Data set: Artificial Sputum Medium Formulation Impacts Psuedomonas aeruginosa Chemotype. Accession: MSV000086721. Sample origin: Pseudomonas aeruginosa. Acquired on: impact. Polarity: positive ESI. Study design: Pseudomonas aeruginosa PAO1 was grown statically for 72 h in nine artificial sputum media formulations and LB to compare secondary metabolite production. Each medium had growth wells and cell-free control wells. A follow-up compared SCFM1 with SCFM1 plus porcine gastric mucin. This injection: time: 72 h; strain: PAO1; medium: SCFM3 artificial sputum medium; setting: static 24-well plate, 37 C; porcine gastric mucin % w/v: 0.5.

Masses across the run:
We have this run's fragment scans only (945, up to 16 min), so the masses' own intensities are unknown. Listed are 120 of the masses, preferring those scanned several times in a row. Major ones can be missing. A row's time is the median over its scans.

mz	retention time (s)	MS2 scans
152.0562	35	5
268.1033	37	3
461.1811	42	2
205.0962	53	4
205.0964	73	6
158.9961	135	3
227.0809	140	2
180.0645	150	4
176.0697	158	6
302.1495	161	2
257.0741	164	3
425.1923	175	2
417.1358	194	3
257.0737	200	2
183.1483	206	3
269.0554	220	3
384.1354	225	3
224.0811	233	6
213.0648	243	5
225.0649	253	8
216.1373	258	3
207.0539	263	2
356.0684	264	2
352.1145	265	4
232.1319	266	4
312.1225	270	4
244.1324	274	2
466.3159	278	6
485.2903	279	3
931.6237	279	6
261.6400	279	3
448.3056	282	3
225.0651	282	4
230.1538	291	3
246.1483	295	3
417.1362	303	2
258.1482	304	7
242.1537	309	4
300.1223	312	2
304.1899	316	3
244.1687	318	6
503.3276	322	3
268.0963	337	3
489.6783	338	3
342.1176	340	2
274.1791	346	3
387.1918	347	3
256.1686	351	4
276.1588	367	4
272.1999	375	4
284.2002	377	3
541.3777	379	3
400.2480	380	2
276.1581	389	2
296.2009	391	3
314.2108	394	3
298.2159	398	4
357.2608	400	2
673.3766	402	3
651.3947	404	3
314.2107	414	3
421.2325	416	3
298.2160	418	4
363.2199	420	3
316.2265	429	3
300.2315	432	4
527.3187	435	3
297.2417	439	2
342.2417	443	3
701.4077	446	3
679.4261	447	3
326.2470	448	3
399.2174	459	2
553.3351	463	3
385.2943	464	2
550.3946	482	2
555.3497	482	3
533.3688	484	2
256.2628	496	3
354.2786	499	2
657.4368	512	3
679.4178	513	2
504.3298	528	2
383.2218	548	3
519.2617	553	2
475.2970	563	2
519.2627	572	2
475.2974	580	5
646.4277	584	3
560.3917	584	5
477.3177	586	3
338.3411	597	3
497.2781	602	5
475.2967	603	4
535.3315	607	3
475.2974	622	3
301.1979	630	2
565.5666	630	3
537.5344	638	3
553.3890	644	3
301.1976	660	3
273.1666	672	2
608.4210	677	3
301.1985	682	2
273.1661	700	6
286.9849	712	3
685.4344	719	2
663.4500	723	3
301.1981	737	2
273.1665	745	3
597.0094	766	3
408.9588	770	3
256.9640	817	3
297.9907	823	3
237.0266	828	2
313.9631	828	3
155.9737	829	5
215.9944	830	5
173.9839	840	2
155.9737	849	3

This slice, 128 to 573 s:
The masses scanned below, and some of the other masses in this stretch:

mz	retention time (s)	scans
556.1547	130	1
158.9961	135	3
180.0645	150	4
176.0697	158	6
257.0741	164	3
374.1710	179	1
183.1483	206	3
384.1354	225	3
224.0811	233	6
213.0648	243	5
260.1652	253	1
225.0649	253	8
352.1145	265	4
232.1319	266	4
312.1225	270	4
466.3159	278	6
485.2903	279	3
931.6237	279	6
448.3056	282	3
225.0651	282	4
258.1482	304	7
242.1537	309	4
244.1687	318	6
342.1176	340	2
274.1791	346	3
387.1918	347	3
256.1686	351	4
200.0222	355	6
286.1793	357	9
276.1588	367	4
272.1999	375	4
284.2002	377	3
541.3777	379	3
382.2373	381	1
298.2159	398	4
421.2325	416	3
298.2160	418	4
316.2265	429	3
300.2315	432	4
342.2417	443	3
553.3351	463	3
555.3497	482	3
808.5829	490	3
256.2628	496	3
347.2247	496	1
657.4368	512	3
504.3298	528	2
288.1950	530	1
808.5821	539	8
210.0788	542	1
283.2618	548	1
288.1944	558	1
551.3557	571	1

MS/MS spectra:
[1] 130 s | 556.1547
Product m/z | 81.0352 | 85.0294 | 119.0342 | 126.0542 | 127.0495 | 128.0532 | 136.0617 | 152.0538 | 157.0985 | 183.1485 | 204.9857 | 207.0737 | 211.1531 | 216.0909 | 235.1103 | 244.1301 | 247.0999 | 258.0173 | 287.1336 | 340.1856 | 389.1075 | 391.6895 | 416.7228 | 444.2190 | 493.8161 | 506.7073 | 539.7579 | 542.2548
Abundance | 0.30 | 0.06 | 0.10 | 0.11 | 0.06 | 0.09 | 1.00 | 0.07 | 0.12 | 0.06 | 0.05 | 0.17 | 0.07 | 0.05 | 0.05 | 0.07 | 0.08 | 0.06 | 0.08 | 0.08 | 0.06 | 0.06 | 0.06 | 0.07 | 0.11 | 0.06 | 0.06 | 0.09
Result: Ion formula probably C20H27N7O10P+. Confidence 0.59.
Fragment ions:
  85.0294 C4H5O2+
  126.0542 C6H8NO2+
  127.0495 C5H7N2O2+
  136.0617 C5H6N5+

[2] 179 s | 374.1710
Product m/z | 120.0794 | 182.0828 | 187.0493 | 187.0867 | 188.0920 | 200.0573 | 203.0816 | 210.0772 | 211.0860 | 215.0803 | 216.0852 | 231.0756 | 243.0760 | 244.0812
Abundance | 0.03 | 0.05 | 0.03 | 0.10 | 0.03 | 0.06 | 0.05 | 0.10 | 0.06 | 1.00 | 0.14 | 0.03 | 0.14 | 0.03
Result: Candidate ion formulas, none certain: C19H24N3O5+ 0.13.

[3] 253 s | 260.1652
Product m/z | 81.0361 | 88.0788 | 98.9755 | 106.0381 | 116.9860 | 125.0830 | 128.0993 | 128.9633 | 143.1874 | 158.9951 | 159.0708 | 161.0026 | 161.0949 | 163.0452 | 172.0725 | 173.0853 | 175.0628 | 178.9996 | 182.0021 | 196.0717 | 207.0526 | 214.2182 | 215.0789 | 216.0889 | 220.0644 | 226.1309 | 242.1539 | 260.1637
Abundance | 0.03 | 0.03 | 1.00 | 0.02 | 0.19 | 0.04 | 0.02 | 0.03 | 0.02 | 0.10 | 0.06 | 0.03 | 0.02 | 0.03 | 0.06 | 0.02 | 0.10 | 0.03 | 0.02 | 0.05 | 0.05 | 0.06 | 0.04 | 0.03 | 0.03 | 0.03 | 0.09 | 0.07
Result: Probably not a sample metabolite as such: calcium adduct ion, CaC10H26N3O2+. Confidence 0.60.

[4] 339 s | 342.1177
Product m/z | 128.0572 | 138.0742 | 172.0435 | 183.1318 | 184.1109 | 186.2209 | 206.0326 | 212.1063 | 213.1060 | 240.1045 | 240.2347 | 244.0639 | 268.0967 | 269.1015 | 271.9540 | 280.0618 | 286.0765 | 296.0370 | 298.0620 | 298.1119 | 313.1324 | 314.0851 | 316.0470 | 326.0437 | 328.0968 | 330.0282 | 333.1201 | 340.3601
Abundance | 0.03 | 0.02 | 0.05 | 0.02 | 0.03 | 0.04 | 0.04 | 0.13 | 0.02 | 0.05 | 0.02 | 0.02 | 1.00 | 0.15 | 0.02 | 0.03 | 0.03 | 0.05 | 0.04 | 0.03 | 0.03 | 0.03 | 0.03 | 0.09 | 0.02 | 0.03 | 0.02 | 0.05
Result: Ion formula probably C16H16N5O4+. This spectrum alone may not be enough to confirm it.

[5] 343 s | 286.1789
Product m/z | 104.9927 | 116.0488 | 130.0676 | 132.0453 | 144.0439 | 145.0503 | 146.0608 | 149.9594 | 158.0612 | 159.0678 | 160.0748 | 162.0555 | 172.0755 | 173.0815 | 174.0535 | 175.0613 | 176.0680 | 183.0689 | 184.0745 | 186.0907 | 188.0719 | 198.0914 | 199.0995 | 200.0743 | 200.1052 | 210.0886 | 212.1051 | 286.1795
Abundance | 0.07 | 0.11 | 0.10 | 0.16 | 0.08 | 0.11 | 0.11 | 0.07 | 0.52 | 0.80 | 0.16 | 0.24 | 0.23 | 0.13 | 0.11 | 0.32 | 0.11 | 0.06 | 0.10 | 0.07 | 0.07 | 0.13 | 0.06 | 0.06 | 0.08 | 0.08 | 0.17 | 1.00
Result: Tentatively 1-hydroxy-2-(non-1-en-1-yl)quinolin-4-one, CCCCCCCC=Cc1cc(=O)c2ccccc2n1O (C18H23NO2, [M+H]+). Confidence 0.57.
Fragment ions:
  116.0488 C8H6N+
  132.0453 C8H6NO+
  144.0439 C9H6NO+
  146.0608 C9H8NO+
  160.0748 C10H10NO+
  162.0555 C9H8NO2+
  172.0755 C11H10NO+
  174.0535 C10H8NO2+
  186.0907 C12H12NO+
  198.0914 C13H12NO+
  200.1052 C13H14NO+
  212.1051 C14H14NO+
  286.1795 C18H24NO2+ (precursor)
Chance of each structure for C18H23NO2 [M+H]+:
  1-hydroxy-2-(non-1-en-1-yl)quinolin-4-one, CCCCCCCC=Cc1cc(=O)c2ccccc2n1O 0.57
  CCCCCC=CCc1c(C)c(O)c2ccccc2[n+]1[O-] 0.17
  none of these 0.26

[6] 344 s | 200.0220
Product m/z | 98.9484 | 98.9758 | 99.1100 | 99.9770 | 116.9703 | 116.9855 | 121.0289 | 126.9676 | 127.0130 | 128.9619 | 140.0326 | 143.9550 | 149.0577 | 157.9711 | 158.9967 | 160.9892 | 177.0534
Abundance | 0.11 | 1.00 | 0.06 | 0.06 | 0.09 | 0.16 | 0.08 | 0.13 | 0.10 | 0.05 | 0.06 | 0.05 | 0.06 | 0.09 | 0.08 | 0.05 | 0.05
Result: Likely inorganic or metal-containing ion. Confidence 0.80.

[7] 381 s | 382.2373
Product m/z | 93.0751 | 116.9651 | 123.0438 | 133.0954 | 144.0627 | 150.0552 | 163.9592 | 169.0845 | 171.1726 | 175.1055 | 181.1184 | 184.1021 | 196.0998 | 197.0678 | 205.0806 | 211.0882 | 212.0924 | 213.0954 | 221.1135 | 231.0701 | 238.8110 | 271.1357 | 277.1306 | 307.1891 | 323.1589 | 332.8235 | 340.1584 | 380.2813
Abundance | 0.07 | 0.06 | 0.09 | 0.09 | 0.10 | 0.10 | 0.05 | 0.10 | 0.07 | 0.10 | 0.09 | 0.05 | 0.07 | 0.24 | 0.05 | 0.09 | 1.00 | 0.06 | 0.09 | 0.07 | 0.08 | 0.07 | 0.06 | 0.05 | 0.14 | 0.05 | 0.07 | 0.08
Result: Ion formula probably C24H32NO3+. Another ion of the same compound would help confirm this. Some main peaks are unassigned, so the spectrum may be mixed.

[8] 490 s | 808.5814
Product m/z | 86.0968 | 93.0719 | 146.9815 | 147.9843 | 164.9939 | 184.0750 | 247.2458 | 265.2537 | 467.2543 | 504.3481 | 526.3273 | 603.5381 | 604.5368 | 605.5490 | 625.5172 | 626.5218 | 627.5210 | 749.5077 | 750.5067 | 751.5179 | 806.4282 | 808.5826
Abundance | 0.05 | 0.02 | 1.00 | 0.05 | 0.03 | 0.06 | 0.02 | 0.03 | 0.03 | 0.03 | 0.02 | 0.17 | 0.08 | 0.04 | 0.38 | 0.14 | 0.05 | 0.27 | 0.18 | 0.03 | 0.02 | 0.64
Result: The ion is C44H84NNaO8P+. Confidence 0.95.
Fragment ions:
  86.0968 C5H12N+
  146.9815 C2H5NaO4P+
  184.0750 C12H10NO+
  749.5077 C41H75NaO8P+
  750.5067 C40H74NNaO8P+
  808.5826 C44H84NNaO8P+ (precursor)

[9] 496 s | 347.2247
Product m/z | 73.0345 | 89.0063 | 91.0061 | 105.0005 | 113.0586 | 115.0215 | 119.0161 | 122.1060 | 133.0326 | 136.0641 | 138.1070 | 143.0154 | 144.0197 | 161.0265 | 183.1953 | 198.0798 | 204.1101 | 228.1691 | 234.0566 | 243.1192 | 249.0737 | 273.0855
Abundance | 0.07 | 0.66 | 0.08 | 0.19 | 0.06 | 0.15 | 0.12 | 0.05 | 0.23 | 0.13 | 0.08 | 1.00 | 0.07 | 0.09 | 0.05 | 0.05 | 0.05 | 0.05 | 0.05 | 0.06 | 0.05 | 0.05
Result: Tentatively 3-(3-dodecoxy-3-oxopropyl)sulfanylpropanoic acid, CCCCCCCCCCCCOC(=O)CCSCCC(=O)O or a related isomer (C18H34O4S, [M+H]+). Confidence 0.57.
Fragment ions:
  89.0063 C3H5OS+
  105.0005 C3H5O2S+
  113.0586 C6H9O2+
  115.0215 C5H7OS+
  119.0161 C4H7O2S+
  133.0326 C5H9O2S+
  143.0154 C6H7O2S+
  161.0265 C6H9O3S+

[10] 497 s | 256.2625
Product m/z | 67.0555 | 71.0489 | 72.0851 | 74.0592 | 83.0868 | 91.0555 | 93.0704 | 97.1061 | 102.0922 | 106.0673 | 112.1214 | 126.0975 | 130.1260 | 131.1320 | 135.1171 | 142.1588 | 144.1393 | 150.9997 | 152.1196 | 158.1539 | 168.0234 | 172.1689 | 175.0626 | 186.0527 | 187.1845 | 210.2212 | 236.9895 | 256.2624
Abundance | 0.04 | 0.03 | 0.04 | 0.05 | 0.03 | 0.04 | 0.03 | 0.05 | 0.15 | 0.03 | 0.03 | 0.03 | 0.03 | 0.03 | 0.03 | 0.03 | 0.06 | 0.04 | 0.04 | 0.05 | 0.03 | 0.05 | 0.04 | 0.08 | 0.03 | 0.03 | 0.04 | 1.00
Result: Ion C16H34NO+, likely [M+H]+ of C16H33NO; structure open.

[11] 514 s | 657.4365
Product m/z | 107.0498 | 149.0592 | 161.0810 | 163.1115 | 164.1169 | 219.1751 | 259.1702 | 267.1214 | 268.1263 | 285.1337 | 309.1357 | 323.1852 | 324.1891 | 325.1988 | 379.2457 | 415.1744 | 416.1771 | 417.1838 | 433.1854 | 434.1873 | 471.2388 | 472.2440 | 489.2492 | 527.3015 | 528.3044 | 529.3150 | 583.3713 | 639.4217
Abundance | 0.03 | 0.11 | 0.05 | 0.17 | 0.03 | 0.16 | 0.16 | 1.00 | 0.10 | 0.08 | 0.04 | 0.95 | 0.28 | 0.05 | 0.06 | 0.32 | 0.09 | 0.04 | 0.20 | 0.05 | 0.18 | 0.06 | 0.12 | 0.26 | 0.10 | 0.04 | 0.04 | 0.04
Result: Tentatively CC(C)(C)c1cc(CCC(=O)OCC(CO)(CO)COC(=O)CCc2cc(C(C)(C)C)c(O)c(C(C)(C)C)c2)cc(C(C)(C)C)c1O (C39H60O8, [M+H]+). Confidence 0.64. Likely class: Benzene and substituted derivatives.
Fragment ions:
  149.0592 C9H9O2+
  161.0810 C7H13O4+
  163.1115 C11H15O+
  219.1751 C15H23O+
  259.1702 C17H23O2+
  267.1214 C14H19O5+
  285.1337 C14H21O6+
  323.1852 C18H27O5+
  325.1988 C18H29O5+
  379.2457 C22H35O5+
  415.1744 C23H27O7+
  433.1854 C23H29O8+
  471.2388 C27H35O7+
  489.2492 C27H37O8+
  527.3015 C31H43O7+
Chance of each structure for C39H60O8 [M+H]+:
  CC(C)(C)c1cc(CCC(=O)OCC(CO)(CO)COC(=O)CCc2cc(C(C)(C)C)c(O)c(C(C)(C)C)c2)cc(C(C)(C)C)c1O 0.64
  CC(C)(C)c1cc(CCC(=O)OCC(C)(COC(=O)CCc2cc(C(C)(C)C)c(O)c(C(C)(C)C)c2)C(O)O)cc(C(C)(C)C)c1O 0.07
  none of these 0.29

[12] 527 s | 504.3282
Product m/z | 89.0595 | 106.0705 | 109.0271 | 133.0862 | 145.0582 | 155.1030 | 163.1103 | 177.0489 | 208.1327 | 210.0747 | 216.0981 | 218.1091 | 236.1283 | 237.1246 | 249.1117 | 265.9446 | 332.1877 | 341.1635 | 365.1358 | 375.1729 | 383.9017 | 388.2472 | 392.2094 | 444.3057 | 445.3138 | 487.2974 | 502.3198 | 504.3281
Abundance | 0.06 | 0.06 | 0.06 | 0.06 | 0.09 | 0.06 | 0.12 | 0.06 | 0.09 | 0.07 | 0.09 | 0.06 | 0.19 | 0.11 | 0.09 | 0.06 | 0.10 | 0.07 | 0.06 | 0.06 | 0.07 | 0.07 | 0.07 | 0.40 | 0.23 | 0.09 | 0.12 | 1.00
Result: Ion C27H47NNaO6+, likely [M+Na]+ of C27H47NO6; structure open. This scan alone may not settle the call. Confidence 0.87.
Fragment ions:
  109.0271 C6H5O2+
  155.1030 C7H16NaO2+
  163.1103 C11H15O+
  208.1327 C12H18NO2+
  216.0981 C11H15NNaO2+
  236.1283 C13H18NO3+
  249.1117 C14H17O4+
  388.2472 C21H35NNaO4+
  444.3057 C25H43NNaO4+
  504.3281 C27H47NNaO6+ (precursor)

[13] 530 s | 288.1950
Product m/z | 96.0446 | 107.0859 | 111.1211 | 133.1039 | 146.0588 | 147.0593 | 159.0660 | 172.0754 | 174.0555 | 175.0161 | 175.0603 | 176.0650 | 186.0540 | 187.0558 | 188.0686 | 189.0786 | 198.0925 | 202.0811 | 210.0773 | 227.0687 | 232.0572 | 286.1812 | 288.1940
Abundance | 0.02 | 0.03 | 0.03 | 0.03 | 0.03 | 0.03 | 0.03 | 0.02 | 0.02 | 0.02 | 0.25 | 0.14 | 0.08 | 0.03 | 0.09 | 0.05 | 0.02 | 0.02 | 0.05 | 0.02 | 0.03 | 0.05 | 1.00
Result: The ion is C18H26NO2+. This scan alone may not settle the call.

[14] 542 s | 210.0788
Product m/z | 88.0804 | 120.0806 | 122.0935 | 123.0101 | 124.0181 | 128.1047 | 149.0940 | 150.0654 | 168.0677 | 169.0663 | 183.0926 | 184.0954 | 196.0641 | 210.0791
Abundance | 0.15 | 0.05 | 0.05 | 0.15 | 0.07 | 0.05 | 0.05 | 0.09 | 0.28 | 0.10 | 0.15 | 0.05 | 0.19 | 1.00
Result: The ion is C7H16NO4S+. This scan alone may not settle the call.

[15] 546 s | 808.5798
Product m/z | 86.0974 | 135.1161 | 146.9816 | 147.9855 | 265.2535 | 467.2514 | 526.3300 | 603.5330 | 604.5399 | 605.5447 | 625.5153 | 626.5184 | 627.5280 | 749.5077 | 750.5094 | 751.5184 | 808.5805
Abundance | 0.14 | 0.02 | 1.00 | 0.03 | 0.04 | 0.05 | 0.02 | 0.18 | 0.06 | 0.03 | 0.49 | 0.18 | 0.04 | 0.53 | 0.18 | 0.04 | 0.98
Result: Ion C44H84NNaO8P+, likely [M+Na]+ of C44H84NO8P; structure open. Confidence 0.71.
Fragment ions:
  86.0974 C5H12N+
  146.9816 C2H5NaO4P+
  467.2514 C23H41NaO6P+
  749.5077 C41H75NaO8P+
  751.5184 C41H77NaO8P+
  808.5805 C44H84NNaO8P+ (precursor)

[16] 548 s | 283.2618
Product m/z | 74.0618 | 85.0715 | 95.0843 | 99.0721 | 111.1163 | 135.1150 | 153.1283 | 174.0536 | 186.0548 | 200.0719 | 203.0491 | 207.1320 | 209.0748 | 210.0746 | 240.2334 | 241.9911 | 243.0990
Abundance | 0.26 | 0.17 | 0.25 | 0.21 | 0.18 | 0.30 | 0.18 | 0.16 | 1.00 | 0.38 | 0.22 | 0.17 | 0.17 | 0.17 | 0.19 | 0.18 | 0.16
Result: Ion C18H35O2+, likely [M+H]+ of C18H34O2; structure open. Some main peaks are unassigned, so the spectrum may be mixed.

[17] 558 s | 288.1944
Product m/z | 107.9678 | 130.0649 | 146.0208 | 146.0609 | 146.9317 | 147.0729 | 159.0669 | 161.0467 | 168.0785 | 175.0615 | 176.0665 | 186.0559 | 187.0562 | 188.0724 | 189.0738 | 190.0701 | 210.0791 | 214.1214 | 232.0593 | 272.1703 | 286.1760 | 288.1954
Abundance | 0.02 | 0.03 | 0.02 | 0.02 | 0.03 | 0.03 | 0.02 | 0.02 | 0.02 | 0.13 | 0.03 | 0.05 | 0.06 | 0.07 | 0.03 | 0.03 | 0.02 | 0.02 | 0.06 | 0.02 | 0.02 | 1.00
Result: The ion is C18H26NO2+.

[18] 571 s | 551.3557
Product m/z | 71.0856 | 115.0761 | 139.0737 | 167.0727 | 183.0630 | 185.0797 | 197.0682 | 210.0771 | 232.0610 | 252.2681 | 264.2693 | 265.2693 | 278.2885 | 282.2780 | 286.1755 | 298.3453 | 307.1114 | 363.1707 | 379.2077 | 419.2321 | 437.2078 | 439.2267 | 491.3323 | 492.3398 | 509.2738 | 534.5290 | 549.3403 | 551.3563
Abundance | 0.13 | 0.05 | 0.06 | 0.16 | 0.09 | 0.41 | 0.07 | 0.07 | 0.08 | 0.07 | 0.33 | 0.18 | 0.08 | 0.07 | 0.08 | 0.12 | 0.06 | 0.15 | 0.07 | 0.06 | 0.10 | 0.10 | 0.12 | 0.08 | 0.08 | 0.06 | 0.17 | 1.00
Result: Ion formula probably C31H51O8+. This scan alone may not settle the call.

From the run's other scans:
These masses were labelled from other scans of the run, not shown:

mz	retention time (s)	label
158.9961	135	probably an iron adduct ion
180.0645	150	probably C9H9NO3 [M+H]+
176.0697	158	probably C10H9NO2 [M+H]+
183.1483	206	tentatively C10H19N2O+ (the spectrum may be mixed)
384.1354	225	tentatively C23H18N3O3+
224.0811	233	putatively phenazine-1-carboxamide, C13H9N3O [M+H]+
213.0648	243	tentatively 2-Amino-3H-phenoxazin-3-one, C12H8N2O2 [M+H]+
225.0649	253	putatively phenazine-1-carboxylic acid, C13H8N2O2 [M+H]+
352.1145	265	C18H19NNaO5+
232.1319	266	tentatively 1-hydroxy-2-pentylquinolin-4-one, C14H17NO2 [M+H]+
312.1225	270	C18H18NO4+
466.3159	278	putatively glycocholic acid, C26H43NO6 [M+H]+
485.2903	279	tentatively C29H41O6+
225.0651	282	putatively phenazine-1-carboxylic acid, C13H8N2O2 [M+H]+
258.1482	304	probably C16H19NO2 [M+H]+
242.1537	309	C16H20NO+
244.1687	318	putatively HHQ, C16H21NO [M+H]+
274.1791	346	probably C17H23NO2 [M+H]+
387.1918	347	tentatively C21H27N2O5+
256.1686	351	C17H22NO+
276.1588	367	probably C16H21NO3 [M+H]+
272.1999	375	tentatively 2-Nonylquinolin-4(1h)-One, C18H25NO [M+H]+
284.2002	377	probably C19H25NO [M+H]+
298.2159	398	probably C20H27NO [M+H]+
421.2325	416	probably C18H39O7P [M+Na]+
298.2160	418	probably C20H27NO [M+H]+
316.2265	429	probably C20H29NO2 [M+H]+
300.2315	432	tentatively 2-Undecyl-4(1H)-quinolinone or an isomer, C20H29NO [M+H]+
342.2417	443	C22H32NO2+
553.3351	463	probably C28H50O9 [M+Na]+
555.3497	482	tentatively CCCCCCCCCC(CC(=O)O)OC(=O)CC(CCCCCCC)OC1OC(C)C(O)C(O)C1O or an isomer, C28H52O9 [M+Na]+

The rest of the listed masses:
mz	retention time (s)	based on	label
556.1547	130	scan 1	tentatively C20H27N7O10P+
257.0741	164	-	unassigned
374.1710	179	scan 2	unassigned
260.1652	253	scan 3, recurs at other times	probably a calcium adduct ion (perhaps background, or a peak's tail)
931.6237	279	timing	probably [2M+H]+ of the molecule that gives 466.3159 (putatively glycocholic acid)
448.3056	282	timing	probably [M+H-H2O]+ of the molecule that gives 466.3159 (putatively glycocholic acid)
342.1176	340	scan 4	tentatively C16H16N5O4+
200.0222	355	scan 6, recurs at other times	probably an inorganic or metal-containing ion (perhaps background, or a peak's tail)
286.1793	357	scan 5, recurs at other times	tentatively 1-hydroxy-2-(non-1-en-1-yl)quinolin-4-one, C18H23NO2 [M+H]+ (perhaps background, or a peak's tail)
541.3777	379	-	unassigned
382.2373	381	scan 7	tentatively C24H32NO3+ (the spectrum may be mixed)
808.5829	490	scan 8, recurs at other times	C44H84NNaO8P+ (perhaps background, or a peak's tail)
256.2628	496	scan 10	probably C16H33NO [M+H]+
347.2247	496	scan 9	tentatively 3-(3-dodecoxy-3-oxopropyl)sulfanylpropanoic acid or an isomer, C18H34O4S [M+H]+, usually a lab contaminant
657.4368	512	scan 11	tentatively CC(C)(C)c1cc(CCC(=O)OCC(CO)(CO)COC(=O)CCc2cc(C(C)(C)C)c(O)c(C(C)(C)C)c2)cc(C(C)(C)C)c1O, C39H60O8 [M+H]+, usually a lab contaminant
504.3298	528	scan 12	probably C27H47NO6 [M+Na]+
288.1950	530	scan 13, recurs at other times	probably C18H26NO2+ (perhaps background, or a peak's tail)
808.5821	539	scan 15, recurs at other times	probably C44H84NO8P [M+Na]+ (perhaps background, or a peak's tail)
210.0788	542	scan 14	probably C7H16NO4S+
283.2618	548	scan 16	probably C18H34O2 [M+H]+ (the spectrum may be mixed)
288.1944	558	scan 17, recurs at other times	probably C18H26NO2+ (perhaps background, or a peak's tail)
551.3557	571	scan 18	tentatively C31H51O8+

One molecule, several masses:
- At 278 s, 3 masses probably come from one molecule, putatively glycocholic acid (C26H43NO6): 466.3159 [M+H]+, 448.3056 [M+H-H2O]+ and 931.6237 [2M+H]+.